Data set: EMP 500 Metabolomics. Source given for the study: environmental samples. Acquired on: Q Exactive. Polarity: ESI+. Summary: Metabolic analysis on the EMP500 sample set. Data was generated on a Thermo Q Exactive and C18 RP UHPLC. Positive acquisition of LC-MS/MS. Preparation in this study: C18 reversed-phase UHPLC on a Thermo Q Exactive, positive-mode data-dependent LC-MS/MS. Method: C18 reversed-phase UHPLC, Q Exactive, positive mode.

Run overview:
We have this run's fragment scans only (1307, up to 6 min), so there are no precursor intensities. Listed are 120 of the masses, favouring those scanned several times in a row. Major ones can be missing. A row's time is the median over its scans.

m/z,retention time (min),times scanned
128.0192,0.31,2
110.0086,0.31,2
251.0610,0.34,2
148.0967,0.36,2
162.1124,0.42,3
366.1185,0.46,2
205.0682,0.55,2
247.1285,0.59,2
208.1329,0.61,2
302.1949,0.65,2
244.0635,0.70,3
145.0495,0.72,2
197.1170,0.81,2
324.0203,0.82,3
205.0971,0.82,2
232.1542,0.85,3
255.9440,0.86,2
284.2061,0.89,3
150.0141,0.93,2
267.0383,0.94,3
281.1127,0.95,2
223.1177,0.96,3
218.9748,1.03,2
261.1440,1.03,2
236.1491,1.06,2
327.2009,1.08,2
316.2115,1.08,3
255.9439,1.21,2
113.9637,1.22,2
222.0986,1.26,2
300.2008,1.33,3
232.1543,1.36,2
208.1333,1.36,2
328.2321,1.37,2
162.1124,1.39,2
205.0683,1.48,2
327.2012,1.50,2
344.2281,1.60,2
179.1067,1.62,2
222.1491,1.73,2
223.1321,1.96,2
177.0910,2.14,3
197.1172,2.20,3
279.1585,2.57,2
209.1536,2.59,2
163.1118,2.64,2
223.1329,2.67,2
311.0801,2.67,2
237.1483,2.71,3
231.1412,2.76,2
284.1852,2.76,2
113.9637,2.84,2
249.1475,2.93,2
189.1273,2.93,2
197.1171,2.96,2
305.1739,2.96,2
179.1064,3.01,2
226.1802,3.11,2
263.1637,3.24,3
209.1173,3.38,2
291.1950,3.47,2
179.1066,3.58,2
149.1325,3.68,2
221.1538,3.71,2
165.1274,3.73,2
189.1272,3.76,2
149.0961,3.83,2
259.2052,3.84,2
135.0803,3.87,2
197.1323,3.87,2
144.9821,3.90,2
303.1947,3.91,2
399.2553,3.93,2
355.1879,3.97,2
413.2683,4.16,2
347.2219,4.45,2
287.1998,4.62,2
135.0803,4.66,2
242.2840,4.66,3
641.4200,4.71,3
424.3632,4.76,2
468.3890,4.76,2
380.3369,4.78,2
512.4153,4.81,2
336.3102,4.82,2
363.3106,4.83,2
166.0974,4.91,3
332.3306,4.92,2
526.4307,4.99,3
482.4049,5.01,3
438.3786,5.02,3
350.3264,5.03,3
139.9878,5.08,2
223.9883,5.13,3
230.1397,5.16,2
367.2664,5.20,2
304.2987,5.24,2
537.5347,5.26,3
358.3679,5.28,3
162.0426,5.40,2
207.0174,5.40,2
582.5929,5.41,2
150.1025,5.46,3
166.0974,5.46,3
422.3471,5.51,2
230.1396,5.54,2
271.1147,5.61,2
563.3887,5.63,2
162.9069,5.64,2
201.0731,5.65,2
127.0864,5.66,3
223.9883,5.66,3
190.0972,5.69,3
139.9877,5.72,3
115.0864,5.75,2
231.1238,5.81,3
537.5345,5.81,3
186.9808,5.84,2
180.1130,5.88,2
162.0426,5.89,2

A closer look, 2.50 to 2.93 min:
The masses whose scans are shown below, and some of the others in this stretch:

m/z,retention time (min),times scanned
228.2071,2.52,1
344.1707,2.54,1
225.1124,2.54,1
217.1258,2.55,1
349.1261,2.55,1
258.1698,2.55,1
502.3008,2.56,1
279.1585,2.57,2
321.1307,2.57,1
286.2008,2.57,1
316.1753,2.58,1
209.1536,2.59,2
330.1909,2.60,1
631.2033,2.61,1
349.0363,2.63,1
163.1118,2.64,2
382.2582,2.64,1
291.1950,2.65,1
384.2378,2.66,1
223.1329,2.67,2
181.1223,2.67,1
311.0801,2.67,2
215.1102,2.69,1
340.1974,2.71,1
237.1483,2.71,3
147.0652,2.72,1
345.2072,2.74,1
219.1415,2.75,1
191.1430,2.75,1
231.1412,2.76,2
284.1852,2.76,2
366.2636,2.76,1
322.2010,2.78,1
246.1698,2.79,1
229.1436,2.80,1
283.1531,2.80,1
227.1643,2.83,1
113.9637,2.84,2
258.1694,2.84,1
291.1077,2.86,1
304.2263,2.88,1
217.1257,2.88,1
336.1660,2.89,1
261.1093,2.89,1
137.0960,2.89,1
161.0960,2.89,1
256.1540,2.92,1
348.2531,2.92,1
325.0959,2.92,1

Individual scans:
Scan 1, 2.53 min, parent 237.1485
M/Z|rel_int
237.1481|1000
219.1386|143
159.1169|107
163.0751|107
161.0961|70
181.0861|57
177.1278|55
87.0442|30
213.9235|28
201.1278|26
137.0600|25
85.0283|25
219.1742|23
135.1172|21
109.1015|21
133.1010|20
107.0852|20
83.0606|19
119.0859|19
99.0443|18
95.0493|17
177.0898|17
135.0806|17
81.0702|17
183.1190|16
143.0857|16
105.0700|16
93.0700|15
Ion formula C14H21O3+; adduct and structure open. Confidence 1.00.
Annotated peaks: 237.1481: precursor | 219.1386: C14H19O2+ loss of H2O | 201.1278: C14H17O+ loss of 2 H2O | 181.0861: C10H13O3+ loss of C4H8 | 177.1278: C12H17O+ loss of C2H4O2 | 163.0751: C10H11O2+ loss of C4H10O | 161.0961: C11H13O+ loss of C3H8O2 | 159.1169: C12H15+ loss of C2H6O3 | 143.0857: C11H11+ | 137.0600: C8H9O2+ loss of C6H12O | 135.1172: C10H15+ loss of C4H6O3 | 135.0806: C9H11O+ loss of C5H10O2 | 133.1010: C10H13+ loss of C4H8O3 | 119.0859: C9H11+ loss of C5H10O3 | 109.1015: C8H13+ loss of C6H8O3 | 107.0852: C8H11+ loss of C6H10O3 | 105.0700: C8H9+ loss of C6H12O3 | 99.0443: C5H7O2+ loss of C9H14O | 95.0493: C6H7O+ loss of C8H14O2 | 93.0700: C7H9+ loss of C7H12O3 | 87.0442: C4H7O2+ loss of C10H14O | 85.0283: C4H5O2+ loss of C10H16O | 81.0702: C6H9+ loss of C8H12O3

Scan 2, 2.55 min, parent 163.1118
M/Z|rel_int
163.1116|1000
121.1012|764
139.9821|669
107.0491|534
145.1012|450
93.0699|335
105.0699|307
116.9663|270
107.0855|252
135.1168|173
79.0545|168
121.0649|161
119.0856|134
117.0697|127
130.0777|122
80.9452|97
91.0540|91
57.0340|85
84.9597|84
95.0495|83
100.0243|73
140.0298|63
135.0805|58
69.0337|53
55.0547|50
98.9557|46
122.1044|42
Ion formula C11H15O+; adduct and structure open. Confidence 1.00.
Annotated peaks: 163.1116: precursor | 145.1012: C11H13+ loss of H2O | 135.1168: C10H15+ loss of CO | 135.0805: C9H11O+ loss of C2H4 | 130.0777: C10H10+• | 121.1012: C9H13+ loss of C2H2O | 121.0649: C8H9O+ loss of C3H6 | 119.0856: C9H11+ loss of C2H4O | 117.0697: C9H9+ loss of C2H6O | 107.0855: C8H11+ loss of C3H4O | 107.0491: C7H7O+ loss of C4H8 | 105.0699: C8H9+ loss of C3H6O | 95.0495: C6H7O+ loss of C5H8 | 93.0699: C7H9+ loss of C4H6O | 91.0540: C7H7+ loss of C4H8O | 79.0545: C6H7+ loss of C5H8O | 69.0337: C4H5O+ loss of C7H10 | 57.0340: C3H5O+ loss of C8H10 | 55.0547: C4H7+ loss of C7H8O

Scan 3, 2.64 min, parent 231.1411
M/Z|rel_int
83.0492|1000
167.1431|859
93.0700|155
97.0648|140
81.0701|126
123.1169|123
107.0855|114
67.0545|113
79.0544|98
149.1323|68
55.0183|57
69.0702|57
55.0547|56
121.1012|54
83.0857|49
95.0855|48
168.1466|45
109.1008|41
Ion C12H23O2S+, likely [M+H]+ of C12H22O2S; structure open. Confidence 0.96.
Annotated peaks: 167.1431: C11H19O+ loss of CH4OS | 149.1323: C11H17+ | 123.1169: C9H15+ loss of C3H8O2S | 121.1012: C9H13+ | 109.1008: C8H13+ loss of C4H10O2S | 107.0855: C8H11+ | 97.0648: C6H9O+ loss of C6H14OS | 95.0855: C7H11+ loss of C5H12O2S | 93.0700: C7H9+ | 83.0857: C6H11+ loss of C6H12O2S | 83.0492: C5H7O+ loss of C7H16OS | 81.0701: C6H9+ loss of C6H14O2S | 79.0544: C6H7+ | 69.0702: C5H9+ loss of C7H14O2S | 67.0545: C5H7+ loss of C7H16O2S | 55.0547: C4H7+ loss of C8H16O2S | 55.0183: C3H3O+ loss of C9H20OS

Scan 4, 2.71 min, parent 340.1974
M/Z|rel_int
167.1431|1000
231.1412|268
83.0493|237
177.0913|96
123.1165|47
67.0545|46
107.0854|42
Low-mass fragments fit 83.0493 C5H7O+. Ranked ion formulas (unconfirmed): C14H30NO8+, score 0.12. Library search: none.

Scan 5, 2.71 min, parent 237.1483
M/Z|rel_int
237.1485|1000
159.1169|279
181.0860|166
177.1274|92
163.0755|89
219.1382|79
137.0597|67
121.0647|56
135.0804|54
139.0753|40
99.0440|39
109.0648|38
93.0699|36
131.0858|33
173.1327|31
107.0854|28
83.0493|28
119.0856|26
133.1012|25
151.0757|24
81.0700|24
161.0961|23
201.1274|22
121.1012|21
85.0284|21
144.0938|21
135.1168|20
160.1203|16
Ion formula C14H21O3+; adduct and structure open. Confidence 1.00.
Annotated peaks: 237.1485: precursor | 219.1382: C14H19O2+ loss of H2O | 201.1274: C14H17O+ loss of 2 H2O | 181.0860: C10H13O3+ loss of C4H8 | 177.1274: C12H17O+ loss of C2H4O2 | 173.1327: C13H17+ loss of CH2O2 + H2O | 163.0755: C10H11O2+ loss of C4H10O | 161.0961: C11H13O+ loss of C3H8O2 | 159.1169: C12H15+ loss of C2H6O3 | 151.0757: C9H11O2+ loss of C5H10O | 139.0753: C8H11O2+ loss of C6H10O | 137.0597: C8H9O2+ loss of C6H12O | 135.1168: C10H15+ loss of C4H6O3 | 135.0804: C9H11O+ loss of C5H10O2 | 133.1012: C10H13+ loss of C4H8O3 | 131.0858: C10H11+ loss of C4H10O3 | 121.1012: C9H13+ loss of C5H8O3 | 121.0647: C8H9O+ loss of C6H12O2 | 119.0856: C9H11+ loss of C5H10O3 | 109.0648: C7H9O+ loss of C7H12O2 | 107.0854: C8H11+ loss of C6H10O3 | 99.0440: C5H7O2+ loss of C9H14O | 93.0699: C7H9+ loss of C7H12O3 | 85.0284: C4H5O2+ loss of C10H16O | 83.0493: C5H7O+ loss of C9H14O2 | 81.0700: C6H9+ loss of C8H12O3

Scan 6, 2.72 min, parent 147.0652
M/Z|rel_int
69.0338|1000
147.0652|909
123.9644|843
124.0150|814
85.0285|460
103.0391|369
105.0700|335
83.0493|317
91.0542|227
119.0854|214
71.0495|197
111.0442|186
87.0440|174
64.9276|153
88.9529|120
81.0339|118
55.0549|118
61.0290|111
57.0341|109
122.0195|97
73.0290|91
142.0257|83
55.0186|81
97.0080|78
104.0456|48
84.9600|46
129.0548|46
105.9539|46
Ion formula C6H11O4+; adduct and structure open. Confidence 1.00.
Candidates, with the chance of each: Isosorbide, OC1COC2C(O)COC12 as [M+H]+ (21%) | 1,5-anhydro-glucitol, OCC1OCC(O)C(O)C1O as [M+H-H2O]+ (8%) | Arabino-2-deoxyhexose, OCC1OC(O)CC(O)C1O as [M+H-H2O]+ (7%) | 2-[(1R)-1,2-dihydroxyethyl]oxolane-3,4-diol, OCC(O)C1OCC(O)C1O as [M+H-H2O]+ (5%) | 5-[(1R)-1,2-dihydroxyethyl]oxolane-2,4-diol, OCC(O)C1OC(O)CC1O as [M+H-H2O]+ (3%) | not listed (56%)
Annotated peaks: 147.0652: precursor | 129.0548: C6H9O3+ loss of H2O | 111.0442: C6H7O2+ loss of 2 H2O | 103.0391: C4H7O3+ loss of C2H4O | 87.0440: C4H7O2+ loss of C2H4O2 | 85.0285: C4H5O2+ loss of C2H6O2 | 83.0493: C5H7O+ loss of CH2O2 + H2O | 81.0339: C5H5O+ | 73.0290: C3H5O2+ loss of C3H6O2 | 71.0495: C4H7O+ loss of C2H4O3 | 69.0338: C4H5O+ loss of C2H6O3 | 61.0290: C2H5O2+ loss of C4H6O2 | 57.0341: C3H5O+ loss of C3H6O3 | 55.0549: C4H7+ loss of C2H4O4 | 55.0186: C3H3O+ loss of C3H8O3

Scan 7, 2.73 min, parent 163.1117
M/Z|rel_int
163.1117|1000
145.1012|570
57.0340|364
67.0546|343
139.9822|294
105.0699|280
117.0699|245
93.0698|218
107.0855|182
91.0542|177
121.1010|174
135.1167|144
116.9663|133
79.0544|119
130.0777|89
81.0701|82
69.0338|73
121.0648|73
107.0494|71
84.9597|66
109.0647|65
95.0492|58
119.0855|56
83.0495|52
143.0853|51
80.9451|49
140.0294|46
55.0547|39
Ion formula C11H15O+; adduct and structure open. Confidence 1.00.
Annotated peaks: 163.1117: precursor | 145.1012: C11H13+ loss of H2O | 135.1167: C10H15+ loss of CO | 130.0777: C10H10+• | 121.1010: C9H13+ loss of C2H2O | 121.0648: C8H9O+ loss of C3H6 | 119.0855: C9H11+ loss of C2H4O | 117.0699: C9H9+ loss of C2H6O | 109.0647: C7H9O+ loss of C4H6 | 107.0855: C8H11+ loss of C3H4O | 107.0494: C7H7O+ loss of C4H8 | 105.0699: C8H9+ loss of C3H6O | 95.0492: C6H7O+ loss of C5H8 | 93.0698: C7H9+ loss of C4H6O | 91.0542: C7H7+ loss of C4H8O | 83.0495: C5H7O+ loss of C6H8 | 81.0701: C6H9+ loss of C5H6O | 79.0544: C6H7+ loss of C5H8O | 69.0338: C4H5O+ loss of C7H10 | 67.0546: C5H7+ loss of C6H8O | 57.0340: C3H5O+ loss of C8H10 | 55.0547: C4H7+ loss of C7H8O

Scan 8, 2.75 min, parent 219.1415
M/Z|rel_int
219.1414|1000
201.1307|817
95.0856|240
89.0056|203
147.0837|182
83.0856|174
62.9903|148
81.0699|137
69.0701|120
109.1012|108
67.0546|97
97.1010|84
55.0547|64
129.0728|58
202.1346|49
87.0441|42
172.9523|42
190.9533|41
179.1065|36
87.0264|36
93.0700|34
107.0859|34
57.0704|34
Ion C11H23O2S+, likely [M+H]+ of C11H22O2S; structure open. Confidence 0.80.
Annotated peaks: 219.1414: precursor | 201.1307: C11H21OS+ loss of H2O | 147.0837: C7H15OS+ loss of C4H8O | 129.0728: C7H13S+ loss of C4H10O2 | 109.1012: C8H13+ | 107.0859: C8H11+ | 97.1010: C7H13+ loss of C4H10O2S | 95.0856: C7H11+ | 93.0700: C7H9+ | 89.0056: C3H5OS+ loss of C8H18O | 87.0441: C4H7O2+ loss of C7H16S | 87.0264: C4H7S+ loss of C7H16O2 | 83.0856: C6H11+ loss of C5H12O2S | 81.0699: C6H9+ | 69.0701: C5H9+ loss of C6H14O2S | 67.0546: C5H7+ | 62.9903: CH3OS+ loss of C10H20O | 57.0704: C4H9+ loss of C7H14O2S | 55.0547: C4H7+ loss of C7H16O2S

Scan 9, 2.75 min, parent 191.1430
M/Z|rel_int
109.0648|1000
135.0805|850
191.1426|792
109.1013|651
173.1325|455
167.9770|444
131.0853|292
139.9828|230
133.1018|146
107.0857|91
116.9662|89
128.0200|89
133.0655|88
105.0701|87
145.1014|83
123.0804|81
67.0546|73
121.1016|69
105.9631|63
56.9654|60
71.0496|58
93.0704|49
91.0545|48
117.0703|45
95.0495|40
Ion formula C13H19O+; adduct and structure open. Confidence 1.00.
Annotated peaks: 191.1426: precursor | 173.1325: C13H17+ loss of H2O | 145.1014: C11H13+ loss of C2H6O | 135.0805: C9H11O+ loss of C4H8 | 133.1018: C10H13+ loss of C3H6O | 133.0655: C9H9O+ loss of C4H10 | 131.0853: C10H11+ loss of C3H8O | 123.0804: C8H11O+ loss of C5H8 | 121.1016: C9H13+ loss of C4H6O | 117.0703: C9H9+ loss of C4H10O | 109.1013: C8H13+ loss of C5H6O | 109.0648: C7H9O+ loss of C6H10 | 107.0857: C8H11+ loss of C5H8O | 105.0701: C8H9+ loss of C5H10O | 95.0495: C6H7O+ loss of C7H12 | 93.0704: C7H9+ loss of C6H10O | 91.0545: C7H7+ loss of C6H12O | 71.0496: C4H7O+ loss of C9H12 | 67.0546: C5H7+ loss of C8H12O

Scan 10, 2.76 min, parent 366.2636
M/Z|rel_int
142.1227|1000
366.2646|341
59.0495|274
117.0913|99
Best ion formula, uncertain: C21H36NO4+. Confidence 0.86.
Annotated peaks: 366.2646: precursor | 142.1227: C8H16NO+ | 117.0913: C6H13O2+ | 59.0495: C3H7O+

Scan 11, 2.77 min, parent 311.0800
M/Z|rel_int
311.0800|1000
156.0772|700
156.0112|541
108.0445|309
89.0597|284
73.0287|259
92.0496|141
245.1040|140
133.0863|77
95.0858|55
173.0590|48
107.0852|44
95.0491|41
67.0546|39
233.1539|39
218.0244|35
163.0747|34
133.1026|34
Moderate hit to Sulfadimethoxine, COc1cc(NS(=O)(=O)c2ccc(N)cc2)nc(OC)n1; C12H14N4O4S as [M+H]+. The formula is firmer than the structure. Could also be Sulfadoxine (COc1ncnc(NS(=O)(=O)c2ccc(N)cc2)c1OC). Belongs to Benzene and substituted derivatives.
Annotated peaks: 311.0800: precursor | 245.1040: C12H13N4O2+ loss of H2O2S | 156.0772: C6H10N3O2+ loss of C6H5NO2S | 156.0112: C6H6NO2S+ loss of C6H9N3O2 | 108.0445: C6H6NO+ | 92.0496: C6H6N+

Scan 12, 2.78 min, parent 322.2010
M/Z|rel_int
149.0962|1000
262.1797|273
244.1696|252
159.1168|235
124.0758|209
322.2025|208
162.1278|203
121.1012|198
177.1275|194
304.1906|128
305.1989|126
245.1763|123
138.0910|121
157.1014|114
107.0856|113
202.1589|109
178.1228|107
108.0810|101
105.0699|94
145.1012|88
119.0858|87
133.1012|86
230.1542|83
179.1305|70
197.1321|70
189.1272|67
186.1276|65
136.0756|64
Ion C18H28NO4+, likely [M+H]+ of C18H27NO4; structure open. Confidence 0.81.
Annotated peaks: 322.2025: precursor | 305.1989: C18H27NO3+• | 304.1906: C18H26NO3+ loss of H2O | 262.1797: C16H24NO2+ loss of C2H4O2 | 245.1763: C16H23NO+• | 244.1696: C16H22NO+ loss of C2H6O3 | 230.1542: C15H20NO+ loss of C3H8O3 | 202.1589: C14H20N+ loss of C4H8O4 | 197.1321: C15H17+ | 189.1272: C13H17O+ loss of C5H11NO3 | 186.1276: C13H16N+ loss of C5H12O4 | 178.1228: C11H16NO+ loss of C7H12O3 | 177.1275: C12H17O+ loss of C6H11NO3 | 162.1278: C11H16N+ loss of C7H12O4 | 159.1168: C12H15+ loss of C6H13NO4 | 157.1014: C12H13+ loss of C6H15NO4 | 149.0962: C10H13O+ loss of C8H15NO3 | 145.1012: C11H13+ loss of C7H15NO4 | 138.0910: C8H12NO+ loss of C10H16O3 | 136.0756: C8H10NO+ loss of C10H18O3 | 133.1012: C10H13+ loss of C8H15NO4 | 124.0758: C7H10NO+ loss of C11H18O3 | 121.1012: C9H13+ | 119.0858: C9H11+ | 108.0810: C7H10N+ | 107.0856: C8H11+ | 105.0699: C8H9+

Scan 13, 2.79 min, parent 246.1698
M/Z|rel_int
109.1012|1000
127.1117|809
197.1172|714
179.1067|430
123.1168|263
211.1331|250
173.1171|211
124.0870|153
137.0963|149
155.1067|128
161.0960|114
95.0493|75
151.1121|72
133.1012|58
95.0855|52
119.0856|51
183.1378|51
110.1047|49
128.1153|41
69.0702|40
Ion formula C12H24NO4+; adduct and structure open. Confidence 1.00. Class: Keto acids and derivatives.
Annotated peaks: 211.1331: C12H19O3+ loss of H2O + NH3 | 197.1172: C11H17O3+ | 183.1378: C11H19O2+ loss of CH5NO2 | 179.1067: C11H15O2+ | 173.1171: C9H17O3+ loss of C3H7NO | 161.0960: C11H13O+ | 155.1067: C9H15O2+ loss of C3H9NO2 | 151.1121: C10H15O+ | 137.0963: C9H13O+ | 133.1012: C10H13+ | 127.1117: C8H15O+ loss of C4H9NO3 | 123.1168: C9H15+ loss of C3H9NO4 | 119.0856: C9H11+ | 109.1012: C8H13+ loss of C4H11NO4 | 95.0855: C7H11+ loss of C5H13NO4 | 95.0493: C6H7O+ | 69.0702: C5H9+ loss of C7H15NO4

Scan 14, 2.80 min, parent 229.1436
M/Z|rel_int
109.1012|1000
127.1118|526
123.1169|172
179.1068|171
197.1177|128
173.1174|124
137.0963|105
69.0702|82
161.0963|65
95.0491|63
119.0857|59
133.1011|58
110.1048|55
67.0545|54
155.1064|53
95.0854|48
Ion C12H21O4+, likely [M+H]+ of C12H20O4; structure open. Confidence 0.99. Class: Keto acids and derivatives.
Annotated peaks: 197.1177: C11H17O3+ loss of CH4O | 179.1068: C11H15O2+ | 173.1174: C9H17O3+ loss of C3H4O | 161.0963: C11H13O+ | 155.1064: C9H15O2+ loss of C3H6O2 | 137.0963: C9H13O+ loss of C3H8O3 | 133.1011: C10H13+ | 127.1118: C8H15O+ loss of C4H6O3 | 123.1169: C9H15+ loss of C3H6O4 | 119.0857: C9H11+ | 109.1012: C8H13+ loss of C4H8O4 | 95.0854: C7H11+ loss of C5H10O4 | 95.0491: C6H7O+ loss of C6H14O3 | 69.0702: C5H9+ loss of C7H12O4 | 67.0545: C5H7+ loss of C7H14O4

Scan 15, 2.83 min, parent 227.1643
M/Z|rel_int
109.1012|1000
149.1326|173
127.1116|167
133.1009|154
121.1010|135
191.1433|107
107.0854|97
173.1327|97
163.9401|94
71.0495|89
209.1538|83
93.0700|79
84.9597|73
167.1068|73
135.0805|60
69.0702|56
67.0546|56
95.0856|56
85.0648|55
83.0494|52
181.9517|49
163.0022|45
Ion formula C13H23O3+; adduct and structure open. Confidence 1.00.
Annotated peaks: 209.1538: C13H21O2+ loss of H2O | 191.1433: C13H19O+ loss of 2 H2O | 173.1327: C13H17+ loss of 3 H2O | 167.1068: C10H15O2+ loss of C3H8O | 149.1326: C11H17+ loss of C2H6O3 | 133.1009: C10H13+ | 127.1116: C8H15O+ loss of C5H8O2 | 121.1010: C9H13+ loss of C4H10O3 | 109.1012: C8H13+ loss of C5H10O3 | 107.0854: C8H11+ loss of C5H12O3 | 95.0856: C7H11+ loss of C6H12O3 | 93.0700: C7H9+ loss of C6H14O3 | 85.0648: C5H9O+ loss of C8H14O2 | 83.0494: C5H7O+ loss of C8H16O2 | 71.0495: C4H7O+ loss of C9H16O2 | 69.0702: C5H9+ loss of C8H14O3 | 67.0546: C5H7+ loss of C8H16O3

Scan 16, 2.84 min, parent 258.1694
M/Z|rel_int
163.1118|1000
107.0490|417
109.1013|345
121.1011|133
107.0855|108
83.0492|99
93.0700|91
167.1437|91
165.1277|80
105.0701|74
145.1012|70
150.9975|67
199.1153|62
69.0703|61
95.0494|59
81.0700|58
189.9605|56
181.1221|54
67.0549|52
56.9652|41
Ion C13H24NO4+, likely [M+NH4]+ of C13H20O4; structure open. Confidence 0.94.
Annotated peaks: 181.1221: C11H17O2+ loss of C2H7NO2 | 167.1437: C11H19O+ loss of C2H5NO3 | 165.1277: C11H17O+ loss of C2H7NO3 | 163.1118: C11H15O+ | 145.1012: C11H13+ | 121.1011: C9H13+ loss of C4H11NO4 | 109.1013: C8H13+ loss of C5H11NO4 | 107.0855: C8H11+ loss of C5H13NO4 | 107.0490: C7H7O+ | 105.0701: C8H9+ | 95.0494: C6H7O+ loss of C7H17NO3 | 93.0700: C7H9+ loss of C6H15NO4 | 83.0492: C5H7O+ loss of C8H17NO3 | 81.0700: C6H9+ loss of C7H15NO4 | 69.0703: C5H9+ loss of C8H15NO4 | 67.0549: C5H7+ loss of C8H17NO4

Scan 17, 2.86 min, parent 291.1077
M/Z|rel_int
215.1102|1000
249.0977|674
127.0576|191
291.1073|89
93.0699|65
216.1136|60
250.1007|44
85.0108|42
Mass differences fit C2H2O to 249.0977. Ranked ion formulas (unconfirmed): C13H23O3S2+, score 0.61. Assuming C13H23O3S2+: assigned product ions: 249.0977 C11H21O2S2+, 215.1102 C11H19O2S+, 127.0576 C7H11S+, 93.0699 C7H9+, 85.0108 C4H5S+. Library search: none.

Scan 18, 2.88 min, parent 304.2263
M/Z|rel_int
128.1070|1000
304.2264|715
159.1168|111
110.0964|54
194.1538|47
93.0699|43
Ion formula C19H30NO2+; adduct and structure open. Confidence 0.94.
Annotated peaks: 304.2264: precursor | 194.1538: C12H20NO+ loss of C7H10O | 159.1168: C12H15+ loss of C7H15NO2 | 128.1070: C7H14NO+ loss of C12H16O | 110.0964: C7H12N+ loss of C12H18O2 | 93.0699: C7H9+

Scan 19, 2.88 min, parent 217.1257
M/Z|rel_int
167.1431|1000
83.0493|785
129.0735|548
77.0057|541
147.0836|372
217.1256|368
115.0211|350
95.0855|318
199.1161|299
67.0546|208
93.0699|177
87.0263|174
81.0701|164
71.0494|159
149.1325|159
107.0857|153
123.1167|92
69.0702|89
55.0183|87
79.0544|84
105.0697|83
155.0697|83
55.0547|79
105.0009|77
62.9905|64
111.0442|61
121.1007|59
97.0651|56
Ion formula C11H21O2S+; adduct and structure open. Confidence 0.95.
Annotated peaks: 217.1256: precursor | 199.1161: C11H19OS+ loss of H2O | 167.1431: C11H19O+ loss of H2OS | 149.1325: C11H17+ | 147.0836: C7H15OS+ loss of C4H6O | 129.0735: C7H13S+ loss of C4H8O2 | 123.1167: C9H15+ loss of C2H6O2S | 121.1007: C9H13+ | 115.0211: C5H7OS+ loss of C6H14O | 111.0442: C6H7O2+ | 107.0857: C8H11+ | 105.0697: C8H9+ | 105.0009: C3H5O2S+ loss of C8H16 | 97.0651: C6H9O+ loss of C5H12OS | 95.0855: C7H11+ loss of C4H10O2S | 93.0699: C7H9+ | 87.0263: C4H7S+ loss of C7H14O2 | 83.0493: C5H7O+ loss of C6H14OS | 81.0701: C6H9+ loss of C5H12O2S | 79.0544: C6H7+ | 77.0057: C2H5OS+ loss of C9H16O | 71.0494: C4H7O+ loss of C7H14OS | 69.0702: C5H9+ loss of C6H12O2S | 67.0546: C5H7+ loss of C6H14O2S | 62.9905: CH3OS+ loss of C10H18O | 55.0547: C4H7+ loss of C7H14O2S | 55.0183: C3H3O+ loss of C8H18OS

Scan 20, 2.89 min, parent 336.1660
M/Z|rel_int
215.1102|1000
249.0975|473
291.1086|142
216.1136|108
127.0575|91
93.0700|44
Best ion formula, uncertain: C15H30NO3S2+. Confidence 0.79. Class: Organonitrogen compounds.
Annotated peaks: 291.1086: C13H23O3S2+ loss of C2H7N | 249.0975: C11H21O2S2+ loss of C4H9NO | 215.1102: C11H19O2S+ loss of C4H11NOS | 127.0575: C7H11S+ | 93.0700: C7H9+

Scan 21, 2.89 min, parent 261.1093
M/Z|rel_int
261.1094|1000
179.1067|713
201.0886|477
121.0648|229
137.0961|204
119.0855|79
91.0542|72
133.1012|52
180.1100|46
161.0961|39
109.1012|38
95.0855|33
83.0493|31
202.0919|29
Ion C13H18NaO4+, likely [M+Na]+ of C13H18O4; structure open. Confidence 0.92.
Annotated peaks: 261.1094: precursor | 201.0886: C11H14NaO2+ loss of C2H4O2 | 179.1067: C11H15O2+ loss of C2H3NaO2 | 161.0961: C11H13O+ loss of C2H5NaO3 | 137.0961: C9H13O+ loss of C4H5NaO3 | 133.1012: C10H13+ loss of C3H5NaO4 | 121.0648: C8H9O+ loss of C5H9NaO3 | 119.0855: C9H11+ loss of C4H7NaO4 | 109.1012: C8H13+ loss of C5H5NaO4 | 95.0855: C7H11+ loss of C6H7NaO4 | 91.0542: C7H7+ loss of C6H11NaO4 | 83.0493: C5H7O+ loss of C8H11NaO3

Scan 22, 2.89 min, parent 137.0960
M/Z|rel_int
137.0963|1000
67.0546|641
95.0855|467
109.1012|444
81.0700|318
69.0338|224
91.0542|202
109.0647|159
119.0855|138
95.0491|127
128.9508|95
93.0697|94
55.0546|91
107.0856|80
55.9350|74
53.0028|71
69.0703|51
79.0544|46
Ion formula C9H13O+; adduct and structure open. Confidence 1.00.
Annotated peaks: 137.0963: precursor | 119.0855: C9H11+ loss of H2O | 109.1012: C8H13+ loss of CO | 109.0647: C7H9O+ loss of C2H4 | 107.0856: C8H11+ loss of CH2O | 95.0855: C7H11+ loss of C2H2O | 95.0491: C6H7O+ loss of C3H6 | 93.0697: C7H9+ loss of C2H4O | 91.0542: C7H7+ loss of C2H6O | 81.0700: C6H9+ loss of C3H4O | 79.0544: C6H7+ loss of C3H6O | 69.0703: C5H9+ loss of C4H4O | 69.0338: C4H5O+ loss of C5H8 | 67.0546: C5H7+ loss of C4H6O | 55.0546: C4H7+ loss of C5H6O | 53.0028: C3HO+ loss of C6H12

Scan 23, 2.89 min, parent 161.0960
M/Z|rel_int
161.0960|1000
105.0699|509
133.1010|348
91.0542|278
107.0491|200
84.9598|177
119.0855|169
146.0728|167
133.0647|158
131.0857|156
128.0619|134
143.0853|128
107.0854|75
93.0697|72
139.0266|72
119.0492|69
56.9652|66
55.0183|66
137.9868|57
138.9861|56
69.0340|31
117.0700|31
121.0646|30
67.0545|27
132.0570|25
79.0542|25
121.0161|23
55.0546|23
Ion formula C11H13O+; adduct and structure open. Confidence 1.00.
Annotated peaks: 161.0960: precursor | 146.0728: C10H10O+• | 143.0853: C11H11+ loss of H2O | 133.1010: C10H13+ loss of CO | 133.0647: C9H9O+ loss of C2H4 | 131.0857: C10H11+ loss of CH2O | 128.0619: C10H8+• | 121.0646: C8H9O+ loss of C3H4 | 119.0855: C9H11+ loss of C2H2O | 119.0492: C8H7O+ loss of C3H6 | 117.0700: C9H9+ loss of C2H4O | 107.0854: C8H11+ loss of C3H2O | 107.0491: C7H7O+ loss of C4H6 | 105.0699: C8H9+ loss of C3H4O | 93.0697: C7H9+ loss of C4H4O | 91.0542: C7H7+ loss of C4H6O | 79.0542: C6H7+ loss of C5H6O | 69.0340: C4H5O+ loss of C7H8 | 67.0545: C5H7+ loss of C6H6O | 55.0546: C4H7+ loss of C7H6O | 55.0183: C3H3O+ loss of C8H10

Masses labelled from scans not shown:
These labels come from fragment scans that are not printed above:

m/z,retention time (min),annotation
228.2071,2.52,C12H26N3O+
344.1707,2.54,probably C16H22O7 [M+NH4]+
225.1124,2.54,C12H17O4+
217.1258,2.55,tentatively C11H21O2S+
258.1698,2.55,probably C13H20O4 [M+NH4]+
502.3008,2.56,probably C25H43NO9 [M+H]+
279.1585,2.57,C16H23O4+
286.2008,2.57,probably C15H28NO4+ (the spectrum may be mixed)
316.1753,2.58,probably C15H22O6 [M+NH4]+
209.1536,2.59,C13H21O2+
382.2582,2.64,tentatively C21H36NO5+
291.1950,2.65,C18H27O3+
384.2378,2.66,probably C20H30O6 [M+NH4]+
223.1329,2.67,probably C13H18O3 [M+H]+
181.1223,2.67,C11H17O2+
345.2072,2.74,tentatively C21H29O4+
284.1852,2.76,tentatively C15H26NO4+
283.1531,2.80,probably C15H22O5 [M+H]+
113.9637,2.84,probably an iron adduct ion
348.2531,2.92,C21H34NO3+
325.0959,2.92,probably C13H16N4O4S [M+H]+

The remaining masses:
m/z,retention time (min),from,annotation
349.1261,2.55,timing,probably [M+Na]+ of the molecule that gives 344.1707 (C16H22O7)
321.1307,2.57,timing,probably [M+Na]+ of the molecule that gives 316.1753 (C15H22O6)
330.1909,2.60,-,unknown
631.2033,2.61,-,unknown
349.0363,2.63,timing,"probably [M+K]+ of the molecule that gives 311.0801 (tentatively Sulfadimethoxine or an isomer), often an added standard"
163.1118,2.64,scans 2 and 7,C11H15O+
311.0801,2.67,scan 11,"tentatively Sulfadimethoxine or an isomer, C12H14N4O4S [M+H]+, often an added standard"
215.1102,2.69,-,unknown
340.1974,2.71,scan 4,unknown
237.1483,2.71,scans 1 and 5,C14H21O3+
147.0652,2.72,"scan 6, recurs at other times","C6H11O4+ (perhaps background, or a peak's tail)"
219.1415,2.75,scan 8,probably C11H22O2S [M+H]+
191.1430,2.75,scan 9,C13H19O+
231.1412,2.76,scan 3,probably C12H22O2S [M+H]+
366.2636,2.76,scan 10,tentatively C21H36NO4+
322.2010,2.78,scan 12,probably C18H27NO4 [M+H]+
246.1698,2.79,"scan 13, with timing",probably [M+NH4]+ of the molecule that gives 229.1436 (C12H20O4)
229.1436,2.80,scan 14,probably C12H20O4 [M+H]+
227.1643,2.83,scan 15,C13H23O3+
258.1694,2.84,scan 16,probably C13H20O4 [M+NH4]+
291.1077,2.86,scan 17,unknown
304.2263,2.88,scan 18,C19H30NO2+
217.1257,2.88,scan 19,C11H21O2S+
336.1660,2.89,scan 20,tentatively C15H30NO3S2+
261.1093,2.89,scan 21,probably C13H18O4 [M+Na]+
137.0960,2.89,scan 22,C9H13O+
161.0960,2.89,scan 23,C11H13O+
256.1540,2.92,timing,probably [M+NH4]+ of the molecule that gives 261.1093 (C13H18O4)

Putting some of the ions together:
- At 2.54 min, 2 masses probably come from one molecule, C16H22O7: 344.1707 [M+NH4]+ and 349.1261 [M+Na]+.
- At 2.58 min, 2 masses probably come from one molecule, C15H22O6: 316.1753 [M+NH4]+ and 321.1307 [M+Na]+.
- At 2.67 min, 2 masses probably come from one molecule, tentatively Sulfadimethoxine or an isomer (C12H14N4O4S), often an added standard: 311.0801 [M+H]+ and 349.0363 [M+K]+.
- At 2.80 min, 2 masses probably come from one molecule, C12H20O4: 229.1436 [M+H]+ and 246.1698 [M+NH4]+.
- At 2.89 min, 2 masses probably come from one molecule, C13H18O4: 261.1093 [M+Na]+ and 256.1540 [M+NH4]+.